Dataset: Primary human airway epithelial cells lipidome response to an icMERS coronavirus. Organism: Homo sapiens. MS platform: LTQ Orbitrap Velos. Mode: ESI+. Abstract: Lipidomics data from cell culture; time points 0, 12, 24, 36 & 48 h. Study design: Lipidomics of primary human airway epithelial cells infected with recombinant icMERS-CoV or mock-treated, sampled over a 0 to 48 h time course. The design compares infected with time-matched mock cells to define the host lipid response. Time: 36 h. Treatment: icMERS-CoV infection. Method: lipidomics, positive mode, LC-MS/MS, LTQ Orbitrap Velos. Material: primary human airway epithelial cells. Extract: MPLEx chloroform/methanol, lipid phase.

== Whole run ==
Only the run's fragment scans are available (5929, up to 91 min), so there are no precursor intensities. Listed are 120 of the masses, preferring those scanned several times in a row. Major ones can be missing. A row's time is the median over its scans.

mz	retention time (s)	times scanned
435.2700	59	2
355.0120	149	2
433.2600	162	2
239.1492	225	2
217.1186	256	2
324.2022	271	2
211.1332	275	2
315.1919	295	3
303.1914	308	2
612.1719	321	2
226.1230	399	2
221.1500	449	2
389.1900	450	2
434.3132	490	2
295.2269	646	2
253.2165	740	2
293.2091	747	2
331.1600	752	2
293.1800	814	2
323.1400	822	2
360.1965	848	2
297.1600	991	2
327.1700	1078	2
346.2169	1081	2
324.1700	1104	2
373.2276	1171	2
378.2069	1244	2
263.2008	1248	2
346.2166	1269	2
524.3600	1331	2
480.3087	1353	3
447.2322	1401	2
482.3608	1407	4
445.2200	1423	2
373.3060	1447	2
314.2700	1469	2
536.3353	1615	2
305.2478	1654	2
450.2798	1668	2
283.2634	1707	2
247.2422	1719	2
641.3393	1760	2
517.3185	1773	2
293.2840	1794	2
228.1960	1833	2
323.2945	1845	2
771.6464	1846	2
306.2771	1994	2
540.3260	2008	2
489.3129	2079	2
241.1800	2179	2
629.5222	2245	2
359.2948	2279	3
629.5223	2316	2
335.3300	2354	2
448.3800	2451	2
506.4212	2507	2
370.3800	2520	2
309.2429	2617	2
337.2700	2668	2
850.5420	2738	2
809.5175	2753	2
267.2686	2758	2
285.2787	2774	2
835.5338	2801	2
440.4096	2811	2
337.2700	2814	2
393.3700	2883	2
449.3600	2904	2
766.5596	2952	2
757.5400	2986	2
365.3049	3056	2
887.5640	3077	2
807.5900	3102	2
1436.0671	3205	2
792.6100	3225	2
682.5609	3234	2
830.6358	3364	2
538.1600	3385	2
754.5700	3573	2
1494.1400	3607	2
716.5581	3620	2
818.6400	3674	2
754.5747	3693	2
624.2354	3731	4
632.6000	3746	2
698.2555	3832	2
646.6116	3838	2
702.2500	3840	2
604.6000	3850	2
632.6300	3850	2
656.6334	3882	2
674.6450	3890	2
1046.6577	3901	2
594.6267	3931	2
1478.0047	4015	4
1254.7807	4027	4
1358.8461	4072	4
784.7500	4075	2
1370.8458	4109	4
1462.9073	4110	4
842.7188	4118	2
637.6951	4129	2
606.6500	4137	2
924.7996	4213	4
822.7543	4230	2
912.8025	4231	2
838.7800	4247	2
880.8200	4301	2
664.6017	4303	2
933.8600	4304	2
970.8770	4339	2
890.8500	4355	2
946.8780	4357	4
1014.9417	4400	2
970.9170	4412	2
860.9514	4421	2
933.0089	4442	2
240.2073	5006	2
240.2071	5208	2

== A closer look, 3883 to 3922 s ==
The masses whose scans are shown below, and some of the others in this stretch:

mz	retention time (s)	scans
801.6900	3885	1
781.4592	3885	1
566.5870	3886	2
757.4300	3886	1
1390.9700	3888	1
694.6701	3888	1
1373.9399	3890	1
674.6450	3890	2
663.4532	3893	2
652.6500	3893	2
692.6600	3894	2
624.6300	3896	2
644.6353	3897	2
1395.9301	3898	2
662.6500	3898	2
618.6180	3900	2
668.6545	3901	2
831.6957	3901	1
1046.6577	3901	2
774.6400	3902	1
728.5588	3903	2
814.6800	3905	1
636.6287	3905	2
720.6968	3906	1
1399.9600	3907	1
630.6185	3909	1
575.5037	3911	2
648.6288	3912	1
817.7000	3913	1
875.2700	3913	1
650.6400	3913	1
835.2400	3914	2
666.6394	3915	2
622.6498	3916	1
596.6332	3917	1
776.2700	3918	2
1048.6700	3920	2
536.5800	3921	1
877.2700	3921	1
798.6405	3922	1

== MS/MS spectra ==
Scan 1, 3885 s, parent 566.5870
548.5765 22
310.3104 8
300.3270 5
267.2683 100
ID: Ion C37H76NO2+, likely [M+H]+ of C37H75NO2; structure open.
Peak assignments: 267.2683: C18H35O+; 300.3270: C19H42NO+; 310.3104: C20H40NO+; 548.5765: C37H74NO+

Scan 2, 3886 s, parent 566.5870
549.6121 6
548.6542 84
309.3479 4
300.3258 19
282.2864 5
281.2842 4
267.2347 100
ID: Ion formula C37H76NO2+; adduct and structure open. A better scan would help confirm this. Much of the strong signal is not assigned to this ion.

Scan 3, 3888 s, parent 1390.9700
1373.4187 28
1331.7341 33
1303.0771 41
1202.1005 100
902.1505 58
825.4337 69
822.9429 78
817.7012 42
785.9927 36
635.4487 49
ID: Tentative composition C75H142NO17P2+. This ion alone may not settle the call.

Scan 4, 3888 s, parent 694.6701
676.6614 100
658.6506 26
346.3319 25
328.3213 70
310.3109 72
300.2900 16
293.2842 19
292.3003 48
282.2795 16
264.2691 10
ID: Ion C44H88NO4+, likely [M+H]+ of C44H87NO4; structure open. Class: Sphingolipids.
Peak assignments: 264.2691: C18H34N+; 282.2795: C18H36NO+; 292.3003: C20H38N+; 293.2842: C20H37O+; 300.2900: C18H38NO2+; 310.3109: C20H40NO+; 328.3213: C20H42NO2+; 346.3319: C20H44NO3+; 658.6506: C44H84NO2+; 676.6614: C44H86NO3+

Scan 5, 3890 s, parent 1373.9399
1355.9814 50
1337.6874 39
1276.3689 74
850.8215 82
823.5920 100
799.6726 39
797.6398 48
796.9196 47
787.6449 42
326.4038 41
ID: Tentative composition C75H139O17P2+. This ion alone may not settle the call. Much of the strong signal is not assigned to this ion.

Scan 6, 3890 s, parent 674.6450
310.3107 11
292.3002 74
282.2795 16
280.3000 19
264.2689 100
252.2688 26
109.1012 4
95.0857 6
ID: Lipid: Cer 44:3;O2 (C44H83NO3, [M+H]+). Sum composition; the individual chains are not resolved.
Peak assignments: 95.0857: C7H11+; 109.1012: C8H13+; 252.2688: C17H34N+; 264.2689: C18H34N+; 280.3000: C19H38N+; 282.2795: C18H36NO+; 292.3002: C20H38N+; 310.3107: C20H40NO+

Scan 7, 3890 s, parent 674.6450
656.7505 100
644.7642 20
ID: Ion formula C44H84NO3+; adduct and structure open. A better scan would help confirm this. Much of the strong signal is not assigned to this ion.

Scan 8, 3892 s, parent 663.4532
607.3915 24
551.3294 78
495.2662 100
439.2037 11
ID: [M+H]+ of C42H63O4P, probably Tris(2,4-di-tert-butylphenyl)phosphate, CC(C)(C)c1ccc(OP(=O)(Oc2ccc(C(C)(C)C)cc2C(C)(C)C)Oc2ccc(C(C)(C)C)cc2C(C)(C)C)c(C(C)(C)C)c1. Class: Organic phosphoric acids and derivatives.
Peak assignments: 439.2037: C26H32O4P+; 495.2662: C30H40O4P+; 551.3294: C34H48O4P+; 607.3915: C38H56O4P+
Possible structures for C42H63O4P [M+H]+ (probability): Tris(2,4-di-tert-butylphenyl)phosphate, CC(C)(C)c1ccc(OP(=O)(Oc2ccc(C(C)(C)C)cc2C(C)(C)C)Oc2ccc(C(C)(C)C)cc2C(C)(C)C)c(C(C)(C)C)c1 (0.80); tris(3,5-ditert-butylphenyl) phosphate, CC(C)(C)c1cc(OP(=O)(Oc2cc(C(C)(C)C)cc(C(C)(C)C)c2)Oc2cc(C(C)(C)C)cc(C(C)(C)C)c2)cc(C(C)(C)C)c1 (0.04); none of these (0.16)

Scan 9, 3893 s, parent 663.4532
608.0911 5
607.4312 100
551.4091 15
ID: [M+H]+ of C42H63O4P, probably Tris(2,4-di-tert-butylphenyl)phosphate, CC(C)(C)c1ccc(OP(=O)(Oc2ccc(C(C)(C)C)cc2C(C)(C)C)Oc2ccc(C(C)(C)C)cc2C(C)(C)C)c(C(C)(C)C)c1. A better scan would help confirm this.
Peak assignments: 607.4312: C39H60O3P+
Possible structures for C42H63O4P [M+H]+ (probability): Tris(2,4-di-tert-butylphenyl)phosphate, CC(C)(C)c1ccc(OP(=O)(Oc2ccc(C(C)(C)C)cc2C(C)(C)C)Oc2ccc(C(C)(C)C)cc2C(C)(C)C)c(C(C)(C)C)c1 (0.74); tris(3,5-ditert-butylphenyl) phosphate, CC(C)(C)c1cc(OP(=O)(Oc2cc(C(C)(C)C)cc(C(C)(C)C)c2)Oc2cc(C(C)(C)C)cc(C(C)(C)C)c2)cc(C(C)(C)C)c1 (0.04); none of these (0.22)

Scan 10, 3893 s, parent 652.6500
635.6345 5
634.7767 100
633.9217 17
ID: Likely inorganic or metal-containing ion.

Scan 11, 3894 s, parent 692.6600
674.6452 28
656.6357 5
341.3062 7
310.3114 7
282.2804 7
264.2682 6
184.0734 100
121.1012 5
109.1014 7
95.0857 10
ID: Small ions: 121.1012 C9H13+, 109.1014 C8H13+, 95.0857 C7H11+.

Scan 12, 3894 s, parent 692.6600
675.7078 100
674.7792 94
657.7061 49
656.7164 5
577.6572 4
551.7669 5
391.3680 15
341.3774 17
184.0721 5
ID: Likely inorganic or metal-containing ion.

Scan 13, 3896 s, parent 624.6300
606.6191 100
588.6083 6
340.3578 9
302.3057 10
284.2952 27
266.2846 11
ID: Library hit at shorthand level: Cer 40:0;O2 | C40H81NO3 | [M+H]+. Sum composition; the individual chains are not resolved. Belongs to ceramide.
Peak assignments: 266.2846: C18H36N+; 284.2952: C18H38NO+; 302.3057: C18H40NO2+; 340.3578: C22H46NO+; 588.6083: C40H78NO+; 606.6191: C40H80NO2+

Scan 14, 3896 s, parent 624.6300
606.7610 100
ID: Ion formula C40H82NO3+; adduct and structure open. A better scan would help confirm this. Much of the strong signal is not assigned to this ion.

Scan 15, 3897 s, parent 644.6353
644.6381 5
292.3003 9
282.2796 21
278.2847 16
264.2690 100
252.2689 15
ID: Ion formula C43H82NO2+; adduct and structure open. Class: Sphingolipids.
Peak assignments: 252.2689: C17H34N+; 264.2690: C18H34N+; 278.2847: C19H36N+; 282.2796: C18H36NO+; 292.3003: C20H38N+; 644.6381: C43H82NO2+ (precursor)

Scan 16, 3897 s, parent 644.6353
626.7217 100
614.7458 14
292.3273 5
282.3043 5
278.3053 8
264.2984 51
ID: Ion formula C43H82NO2+; adduct and structure open. A better scan would help confirm this. Much of the strong signal is not assigned to this ion.

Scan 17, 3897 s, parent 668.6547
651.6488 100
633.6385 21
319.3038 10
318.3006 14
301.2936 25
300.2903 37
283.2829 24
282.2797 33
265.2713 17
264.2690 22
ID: Ion formula C42H86NO4+; adduct and structure open.

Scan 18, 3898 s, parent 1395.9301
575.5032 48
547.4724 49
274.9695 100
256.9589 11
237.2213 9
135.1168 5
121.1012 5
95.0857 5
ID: Ion C75H138NaO17P2+, likely [M+Na]+ of C75H138O17P2; structure open. Class: Glycerophospholipids.
Peak assignments: 95.0857: C7H11+; 121.1012: C9H13+; 135.1168: C10H15+; 237.2213: C16H29O+; 256.9589: C3H8NaO8P2+; 274.9695: C3H10NaO9P2+

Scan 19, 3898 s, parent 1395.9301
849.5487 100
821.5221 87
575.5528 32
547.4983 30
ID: Tentative composition C75H138NaO17P2+. A better scan would help confirm this. Much of the strong signal is not assigned to this ion.

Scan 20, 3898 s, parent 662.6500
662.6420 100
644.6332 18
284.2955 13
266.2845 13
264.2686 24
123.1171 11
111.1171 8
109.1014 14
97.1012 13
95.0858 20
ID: Probably Cer 43:2;O2, C43H83NO3, as [M+H]+.
Peak assignments: 95.0858: C7H11+; 97.1012: C7H13+; 109.1014: C8H13+; 111.1171: C8H15+; 123.1171: C9H15+; 264.2686: C18H34N+; 266.2845: C18H36N+; 284.2955: C18H38NO+; 644.6332: C43H82NO2+; 662.6420: C43H84NO3+ (precursor)

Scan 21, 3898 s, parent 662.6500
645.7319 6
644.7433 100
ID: Likely inorganic or metal-containing ion.

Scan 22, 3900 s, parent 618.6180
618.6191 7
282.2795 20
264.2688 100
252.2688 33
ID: Lipid: Cer 18:1;O2/23:0 (C41H81NO3, [M+H-H2O]+).
Peak assignments: 252.2688: C17H34N+; 264.2688: C18H34N+; 282.2795: C18H36NO+; 618.6191: C41H80NO2+ (precursor)

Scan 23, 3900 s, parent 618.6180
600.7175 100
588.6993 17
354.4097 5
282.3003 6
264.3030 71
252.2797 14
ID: Ion formula C41H80NO2+; adduct and structure open. A better scan would help confirm this. Much of the strong signal is not assigned to this ion.

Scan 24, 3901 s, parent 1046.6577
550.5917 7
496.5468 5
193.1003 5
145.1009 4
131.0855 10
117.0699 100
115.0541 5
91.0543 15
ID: Small ions: 131.0855 C10H11+, 117.0699 C9H9+, 115.0541 C9H7+, 91.0543 C7H7+.

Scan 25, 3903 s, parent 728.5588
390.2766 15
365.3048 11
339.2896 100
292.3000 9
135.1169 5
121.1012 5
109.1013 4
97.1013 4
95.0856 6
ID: Ion C41H79NO7P+, likely [M+H]+ of C41H78NO7P; structure open. Class: Glycerophospholipids.
Peak assignments: 95.0856: C7H11+; 97.1013: C7H13+; 109.1013: C8H13+; 121.1012: C9H13+; 135.1169: C10H15+; 292.3000: C20H38N+; 339.2896: C21H39O3+; 365.3048: C23H41O3+; 390.2766: C20H41NO4P+

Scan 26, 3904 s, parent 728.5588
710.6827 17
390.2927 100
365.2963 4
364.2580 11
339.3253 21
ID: Ion C41H79NO7P+, likely [M+H]+ of C41H78NO7P; structure open. Class: Glycerophospholipids. A better scan would help confirm this.
Peak assignments: 339.3253: C22H43O2+

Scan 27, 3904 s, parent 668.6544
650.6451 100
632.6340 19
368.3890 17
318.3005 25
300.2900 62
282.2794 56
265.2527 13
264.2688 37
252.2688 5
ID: Probably Cer 42:0;O3, C42H85NO4, as [M+H]+.
Peak assignments: 252.2688: C17H34N+; 264.2688: C18H34N+; 265.2527: C18H33O+; 282.2794: C18H36NO+; 300.2900: C18H38NO2+; 318.3005: C18H40NO3+; 368.3890: C24H50NO+; 632.6340: C42H82NO2+; 650.6451: C42H84NO3+

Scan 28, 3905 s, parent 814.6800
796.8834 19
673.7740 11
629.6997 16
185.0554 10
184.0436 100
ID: Probably SM 41:3;O2, C46H89N2O6P, as [M+NH4]+. A better scan would help confirm this.
Peak assignments: 629.6997: C45H89+

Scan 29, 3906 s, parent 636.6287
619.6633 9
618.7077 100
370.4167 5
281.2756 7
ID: Tentative composition C41H82NO3+.

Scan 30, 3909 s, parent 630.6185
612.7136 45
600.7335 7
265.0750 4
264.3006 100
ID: Tentative composition C42H80NO2+. A better scan would help confirm this. Much of the strong signal is not assigned to this ion.

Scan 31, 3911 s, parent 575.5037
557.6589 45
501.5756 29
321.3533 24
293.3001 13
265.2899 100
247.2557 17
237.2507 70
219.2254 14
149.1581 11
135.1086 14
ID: Tentative composition C37H67O4+.

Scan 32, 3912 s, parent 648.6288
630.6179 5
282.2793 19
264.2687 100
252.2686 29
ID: ceramide; Cer 18:1;O2/24:1; C42H81NO3; [M+H]+.
Peak assignments: 252.2686: C17H34N+; 264.2687: C18H34N+; 282.2793: C18H36NO+; 630.6179: C42H80NO2+

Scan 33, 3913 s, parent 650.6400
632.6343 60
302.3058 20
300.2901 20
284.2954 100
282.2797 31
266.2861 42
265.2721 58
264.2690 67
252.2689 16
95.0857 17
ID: Tentatively the lipid Cer 42:1;O2 (C42H83NO3, [M+H]+).
Peak assignments: 95.0857: C7H11+; 252.2689: C17H34N+; 264.2690: C18H34N+; 266.2861: C18H36N+; 282.2797: C18H36NO+; 284.2954: C18H38NO+; 300.2901: C18H38NO2+; 302.3058: C18H40NO2+; 632.6343: C42H82NO2+

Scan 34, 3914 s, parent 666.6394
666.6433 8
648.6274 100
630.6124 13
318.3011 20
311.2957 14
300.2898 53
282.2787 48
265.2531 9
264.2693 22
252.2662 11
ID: Ion C42H84NO4+, likely [M+H]+ of C42H83NO4; structure open. Class: Sphingolipids.
Peak assignments: 264.2693: C18H34N+; 265.2531: C18H33O+; 282.2787: C18H36NO+; 300.2898: C18H38NO2+; 311.2957: C20H39O2+; 318.3011: C18H40NO3+; 648.6274: C42H82NO3+; 666.6433: C42H84NO4+ (precursor)

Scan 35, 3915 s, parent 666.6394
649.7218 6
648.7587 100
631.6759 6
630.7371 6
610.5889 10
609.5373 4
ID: Tentative composition C42H84NO4+. Much of the strong signal is not assigned to this ion.

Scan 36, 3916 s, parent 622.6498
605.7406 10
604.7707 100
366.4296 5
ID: Tentative composition C41H84NO2+. A better scan would help confirm this.

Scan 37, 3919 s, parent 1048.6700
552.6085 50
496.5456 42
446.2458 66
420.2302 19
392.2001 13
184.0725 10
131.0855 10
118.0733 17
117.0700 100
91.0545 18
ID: Small ions: 131.0855 C10H11+, 117.0700 C9H9+, 91.0545 C7H7+.

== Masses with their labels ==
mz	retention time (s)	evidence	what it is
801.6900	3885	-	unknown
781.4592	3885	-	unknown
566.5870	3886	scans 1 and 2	probably C37H75NO2 [M+H]+
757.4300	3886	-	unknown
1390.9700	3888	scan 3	tentatively C75H142NO17P2+
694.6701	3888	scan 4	probably C44H87NO4 [M+H]+
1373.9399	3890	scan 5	tentatively C75H139O17P2+ (the spectrum may be mixed)
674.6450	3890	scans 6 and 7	Cer 44:3;O2, C44H83NO3 [M+H]+
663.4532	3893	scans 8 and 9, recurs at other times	likely Tris(2,4-di-tert-butylphenyl)phosphate, C42H63O4P [M+H]+, usually a lab contaminant (perhaps background, or a peak's tail)
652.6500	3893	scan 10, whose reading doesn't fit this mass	unknown
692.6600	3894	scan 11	unknown
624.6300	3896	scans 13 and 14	putatively Cer 40:0;O2, C40H81NO3 [M+H]+
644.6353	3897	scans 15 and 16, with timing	probably [M+H-H2O]+ of the molecule that gives 662.6500 (likely Cer 43:2;O2)
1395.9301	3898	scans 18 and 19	probably C75H138O17P2 [M+Na]+
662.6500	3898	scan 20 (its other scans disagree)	likely Cer 43:2;O2, C43H83NO3 [M+H]+
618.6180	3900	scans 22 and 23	Cer 18:1;O2/23:0, C41H81NO3 [M+H-H2O]+
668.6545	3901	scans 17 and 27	likely Cer 42:0;O3, C42H85NO4 [M+H]+
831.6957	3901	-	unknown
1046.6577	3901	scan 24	unknown
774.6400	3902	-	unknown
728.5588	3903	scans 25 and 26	probably C41H78NO7P [M+H]+
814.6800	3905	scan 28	likely SM 41:3;O2, C46H89N2O6P [M+NH4]+
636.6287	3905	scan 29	tentatively C41H82NO3+
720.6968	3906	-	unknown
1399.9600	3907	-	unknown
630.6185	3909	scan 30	tentatively C42H80NO2+ (the spectrum may be mixed)
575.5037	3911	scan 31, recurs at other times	tentatively C37H67O4+ (perhaps background, or a peak's tail)
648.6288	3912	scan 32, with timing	Cer 18:1;O2/24:1, C42H81NO3 [M+H]+, though it may just be [M+H-H2O]+ of the molecule that gives 666.6394 (C42H83NO4)
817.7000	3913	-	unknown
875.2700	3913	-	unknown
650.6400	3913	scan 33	tentatively Cer 42:1;O2, C42H83NO3 [M+H]+
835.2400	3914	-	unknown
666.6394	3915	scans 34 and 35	probably C42H83NO4 [M+H]+
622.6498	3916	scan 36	tentatively C41H84NO2+
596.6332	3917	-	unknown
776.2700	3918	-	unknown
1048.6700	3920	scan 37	unknown
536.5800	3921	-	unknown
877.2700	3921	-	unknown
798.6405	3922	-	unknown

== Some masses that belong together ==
- At 3898 s, 2 masses probably come from one molecule, likely Cer 43:2;O2 (C43H83NO3): 662.6500 [M+H]+ and 644.6353 [M+H-H2O]+.